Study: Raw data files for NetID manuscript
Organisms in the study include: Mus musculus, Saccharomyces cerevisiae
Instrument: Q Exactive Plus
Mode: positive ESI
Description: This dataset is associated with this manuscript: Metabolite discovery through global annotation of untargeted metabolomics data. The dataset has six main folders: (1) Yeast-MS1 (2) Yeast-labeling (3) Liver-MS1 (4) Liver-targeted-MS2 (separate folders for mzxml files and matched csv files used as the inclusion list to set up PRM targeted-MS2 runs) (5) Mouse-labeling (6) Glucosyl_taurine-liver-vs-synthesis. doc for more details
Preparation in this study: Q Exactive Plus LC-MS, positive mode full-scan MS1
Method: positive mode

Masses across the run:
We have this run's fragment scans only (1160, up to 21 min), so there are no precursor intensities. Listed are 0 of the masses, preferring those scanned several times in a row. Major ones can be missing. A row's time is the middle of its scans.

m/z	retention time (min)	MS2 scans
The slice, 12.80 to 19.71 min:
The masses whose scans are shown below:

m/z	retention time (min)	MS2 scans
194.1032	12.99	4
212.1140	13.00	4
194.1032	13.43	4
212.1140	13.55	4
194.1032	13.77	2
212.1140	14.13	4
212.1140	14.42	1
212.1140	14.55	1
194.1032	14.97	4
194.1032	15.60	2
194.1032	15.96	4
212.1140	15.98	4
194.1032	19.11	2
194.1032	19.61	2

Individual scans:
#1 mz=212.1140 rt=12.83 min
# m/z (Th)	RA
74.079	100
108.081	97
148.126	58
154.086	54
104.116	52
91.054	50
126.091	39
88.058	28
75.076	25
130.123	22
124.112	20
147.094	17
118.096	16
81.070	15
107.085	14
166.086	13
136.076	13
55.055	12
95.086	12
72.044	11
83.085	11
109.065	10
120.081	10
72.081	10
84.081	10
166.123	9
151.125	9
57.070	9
Best ion formula, uncertain: C8H14N5O2+. This ion alone may not settle the call.

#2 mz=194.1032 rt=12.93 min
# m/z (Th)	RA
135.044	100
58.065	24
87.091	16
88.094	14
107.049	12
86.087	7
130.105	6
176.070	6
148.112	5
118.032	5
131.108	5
Composition C8H12N5O+; not identified further. This scan alone may not settle the call.
Assigned peaks:
- m/z 58.065 C3H8N+

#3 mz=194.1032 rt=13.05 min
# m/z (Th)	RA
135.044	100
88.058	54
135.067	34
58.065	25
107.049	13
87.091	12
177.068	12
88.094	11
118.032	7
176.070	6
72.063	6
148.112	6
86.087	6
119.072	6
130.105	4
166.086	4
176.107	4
Best ion formula, uncertain: C8H12N5O+. This spectrum alone may not be enough to confirm it.
Assigned peaks:
- m/z 58.065 C3H8N+
- m/z 135.067 C6H7N4+

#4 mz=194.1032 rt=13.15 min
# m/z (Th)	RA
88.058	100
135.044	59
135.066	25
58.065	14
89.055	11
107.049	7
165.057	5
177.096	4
Best ion formula, uncertain: C8H12N5O+. This spectrum alone may not be enough to confirm it. Much of the strong signal is not assigned to this ion.

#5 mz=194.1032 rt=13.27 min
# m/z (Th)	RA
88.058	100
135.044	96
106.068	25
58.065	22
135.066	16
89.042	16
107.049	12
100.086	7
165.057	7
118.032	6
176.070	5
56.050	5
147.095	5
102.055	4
Best ion formula, uncertain: C8H12N5O+. This spectrum alone may not be enough to confirm it.
Assigned peaks:
- m/z 56.050 C3H6N+
- m/z 58.065 C3H8N+
- m/z 100.086 C4H10N3+
- m/z 135.066 C6H7N4+

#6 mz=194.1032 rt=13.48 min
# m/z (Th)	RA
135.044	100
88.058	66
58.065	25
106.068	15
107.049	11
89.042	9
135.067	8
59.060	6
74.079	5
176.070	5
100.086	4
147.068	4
Composition C8H12N5O+; not identified further. This scan alone may not settle the call.
Assigned peaks:
- m/z 58.065 C3H8N+
- m/z 59.060 C2H7N2+
- m/z 100.086 C4H10N3+
- m/z 135.067 C6H7N4+

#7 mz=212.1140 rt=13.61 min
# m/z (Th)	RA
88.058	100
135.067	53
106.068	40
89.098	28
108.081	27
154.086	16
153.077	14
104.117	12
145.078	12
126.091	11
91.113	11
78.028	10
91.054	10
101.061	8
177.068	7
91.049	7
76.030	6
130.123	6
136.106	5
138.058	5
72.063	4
Best ion formula, uncertain: C8H14N5O2+. This ion alone may not settle the call. Much of the strong signal is not assigned to this ion.

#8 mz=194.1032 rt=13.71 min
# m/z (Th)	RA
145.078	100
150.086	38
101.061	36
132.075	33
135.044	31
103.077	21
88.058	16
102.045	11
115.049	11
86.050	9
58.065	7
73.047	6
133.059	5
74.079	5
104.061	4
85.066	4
Composition C8H12N5O+; not identified further. This scan alone may not settle the call. Much of the strong signal is not assigned to this ion.

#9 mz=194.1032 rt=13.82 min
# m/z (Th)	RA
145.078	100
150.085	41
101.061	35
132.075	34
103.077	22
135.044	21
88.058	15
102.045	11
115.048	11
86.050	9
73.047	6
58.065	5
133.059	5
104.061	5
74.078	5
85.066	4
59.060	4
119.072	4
Composition C8H12N5O+; not identified further. This scan alone may not settle the call. Much of the strong signal is not assigned to this ion.

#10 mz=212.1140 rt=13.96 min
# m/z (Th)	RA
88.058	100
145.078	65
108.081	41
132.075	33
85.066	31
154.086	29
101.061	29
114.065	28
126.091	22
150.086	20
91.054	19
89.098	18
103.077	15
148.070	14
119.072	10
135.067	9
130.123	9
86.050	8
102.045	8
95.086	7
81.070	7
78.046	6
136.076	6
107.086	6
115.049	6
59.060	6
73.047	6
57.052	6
Best ion formula, uncertain: C8H14N5O2+. This ion alone may not settle the call. Much of the strong signal is not assigned to this ion.

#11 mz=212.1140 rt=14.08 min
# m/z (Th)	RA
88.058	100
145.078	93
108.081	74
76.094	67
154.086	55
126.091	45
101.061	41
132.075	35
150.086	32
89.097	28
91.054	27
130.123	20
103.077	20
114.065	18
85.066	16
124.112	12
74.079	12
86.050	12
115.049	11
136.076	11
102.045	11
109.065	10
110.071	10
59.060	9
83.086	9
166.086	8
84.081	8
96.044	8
Best ion formula, uncertain: C8H14N5O2+. This ion alone may not settle the call.

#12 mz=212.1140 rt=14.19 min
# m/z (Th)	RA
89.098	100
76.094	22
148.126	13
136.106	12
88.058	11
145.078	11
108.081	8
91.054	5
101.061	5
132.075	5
Best ion formula, uncertain: C8H14N5O2+. This ion alone may not settle the call.
Assigned peaks:
- m/z 89.098 C5H13O+
- m/z 101.061 C5H9O2+

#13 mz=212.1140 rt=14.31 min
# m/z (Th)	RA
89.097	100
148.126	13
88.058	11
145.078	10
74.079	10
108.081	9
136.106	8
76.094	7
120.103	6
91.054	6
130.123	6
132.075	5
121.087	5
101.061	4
Best ion formula, uncertain: C8H14N5O2+. This ion alone may not settle the call.
Assigned peaks:
- m/z 89.097 C5H13O+
- m/z 101.061 C5H9O2+

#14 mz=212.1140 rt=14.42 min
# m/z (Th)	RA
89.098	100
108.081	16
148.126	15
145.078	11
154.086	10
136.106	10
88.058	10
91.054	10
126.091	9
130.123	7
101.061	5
Best ion formula, uncertain: C8H14N5O2+. This ion alone may not settle the call.
Assigned peaks:
- m/z 89.098 C5H13O+
- m/z 101.061 C5H9O2+

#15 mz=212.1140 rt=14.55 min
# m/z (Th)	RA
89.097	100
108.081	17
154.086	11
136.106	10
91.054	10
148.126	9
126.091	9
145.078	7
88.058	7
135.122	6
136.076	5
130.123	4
Best ion formula, uncertain: C8H14N5O2+. This ion alone may not settle the call.
Assigned peaks:
- m/z 89.097 C5H13O+

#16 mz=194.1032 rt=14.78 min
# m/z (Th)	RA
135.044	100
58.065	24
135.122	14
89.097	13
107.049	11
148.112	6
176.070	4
Composition C8H12N5O+; not identified further. This scan alone may not settle the call.
Assigned peaks:
- m/z 58.065 C3H8N+

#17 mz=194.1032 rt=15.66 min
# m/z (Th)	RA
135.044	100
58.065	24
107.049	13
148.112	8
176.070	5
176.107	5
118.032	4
Best ion formula, uncertain: C8H12N5O+. This scan alone may not settle the call.
Assigned peaks:
- m/z 58.065 C3H8N+

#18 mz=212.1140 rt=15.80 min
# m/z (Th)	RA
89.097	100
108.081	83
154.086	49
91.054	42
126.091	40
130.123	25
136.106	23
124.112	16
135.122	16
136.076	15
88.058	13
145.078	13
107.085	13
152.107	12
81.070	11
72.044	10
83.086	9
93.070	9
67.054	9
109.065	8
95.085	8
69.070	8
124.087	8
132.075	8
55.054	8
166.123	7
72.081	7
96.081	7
Best ion formula, uncertain: C8H14N5O2+. This ion alone may not settle the call.
Assigned peaks:
- m/z 55.054 C4H7+
- m/z 67.054 C5H7+
- m/z 69.070 C5H9+
- m/z 72.044 C3H6NO+
- m/z 72.081 C4H10N+
- m/z 89.097 C5H13O+
- m/z 96.081 C6H10N+
- m/z 124.087 C6H10N3+

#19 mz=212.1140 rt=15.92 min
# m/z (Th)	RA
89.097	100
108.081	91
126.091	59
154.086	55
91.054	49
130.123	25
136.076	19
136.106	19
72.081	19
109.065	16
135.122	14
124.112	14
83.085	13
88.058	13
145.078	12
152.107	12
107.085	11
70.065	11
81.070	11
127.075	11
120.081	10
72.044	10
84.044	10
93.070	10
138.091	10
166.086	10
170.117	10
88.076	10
Best ion formula, uncertain: C8H14N5O2+. This ion alone may not settle the call.
Assigned peaks:
- m/z 70.065 C4H8N+
- m/z 72.044 C3H6NO+
- m/z 72.081 C4H10N+
- m/z 84.044 C4H6NO+
- m/z 88.076 C4H10NO+
- m/z 89.097 C5H13O+

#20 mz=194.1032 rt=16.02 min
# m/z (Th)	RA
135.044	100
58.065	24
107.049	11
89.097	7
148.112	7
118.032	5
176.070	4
Best ion formula, uncertain: C8H12N5O+. This scan alone may not settle the call.
Assigned peaks:
- m/z 58.065 C3H8N+

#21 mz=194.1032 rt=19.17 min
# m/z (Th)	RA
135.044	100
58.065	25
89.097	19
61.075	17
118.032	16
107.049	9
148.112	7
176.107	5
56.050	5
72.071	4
Best ion formula, uncertain: C8H12N5O+. This spectrum alone may not be enough to confirm it.
Assigned peaks:
- m/z 56.050 C3H6N+
- m/z 58.065 C3H8N+
- m/z 61.075 C2H9N2+

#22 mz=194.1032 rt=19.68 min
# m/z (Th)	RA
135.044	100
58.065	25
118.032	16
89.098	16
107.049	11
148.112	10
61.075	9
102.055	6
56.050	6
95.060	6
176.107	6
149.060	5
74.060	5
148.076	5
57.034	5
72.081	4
Best ion formula, uncertain: C8H12N5O+. This spectrum alone may not be enough to confirm it.
Assigned peaks:
- m/z 56.050 C3H6N+
- m/z 57.034 C3H5O+
- m/z 58.065 C3H8N+
- m/z 61.075 C2H9N2+
- m/z 72.081 C4H10N+
- m/z 74.060 C3H8NO+
- m/z 95.060 C5H7N2+

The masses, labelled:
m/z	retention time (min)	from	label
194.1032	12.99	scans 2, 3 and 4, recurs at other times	probably C8H12N5O+ (perhaps background, or a peak's tail)
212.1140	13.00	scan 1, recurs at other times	tentatively C8H14N5O2+ (perhaps background, or a peak's tail)
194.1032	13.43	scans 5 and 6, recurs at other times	tentatively C8H12N5O+ (perhaps background, or a peak's tail)
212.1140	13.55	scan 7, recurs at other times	tentatively C8H14N5O2+ (the spectrum may be mixed) (perhaps background, or a peak's tail)
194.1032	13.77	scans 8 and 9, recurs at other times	probably C8H12N5O+ (the spectrum may be mixed) (perhaps background, or a peak's tail)
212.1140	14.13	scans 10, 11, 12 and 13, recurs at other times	tentatively C8H14N5O2+ (the spectrum may be mixed) (perhaps background, or a peak's tail)
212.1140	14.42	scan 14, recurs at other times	tentatively C8H14N5O2+ (perhaps background, or a peak's tail)
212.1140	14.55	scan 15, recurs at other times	tentatively C8H14N5O2+ (perhaps background, or a peak's tail)
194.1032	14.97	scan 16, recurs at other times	probably C8H12N5O+ (perhaps background, or a peak's tail)
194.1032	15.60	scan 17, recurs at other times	tentatively C8H12N5O+ (perhaps background, or a peak's tail)
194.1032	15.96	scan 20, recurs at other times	tentatively C8H12N5O+ (perhaps background, or a peak's tail)
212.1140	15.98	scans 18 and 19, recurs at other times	tentatively C8H14N5O2+ (perhaps background, or a peak's tail)
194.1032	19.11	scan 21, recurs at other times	tentatively C8H12N5O+ (perhaps background, or a peak's tail)
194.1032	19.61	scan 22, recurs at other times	tentatively C8H12N5O+ (perhaps background, or a peak's tail)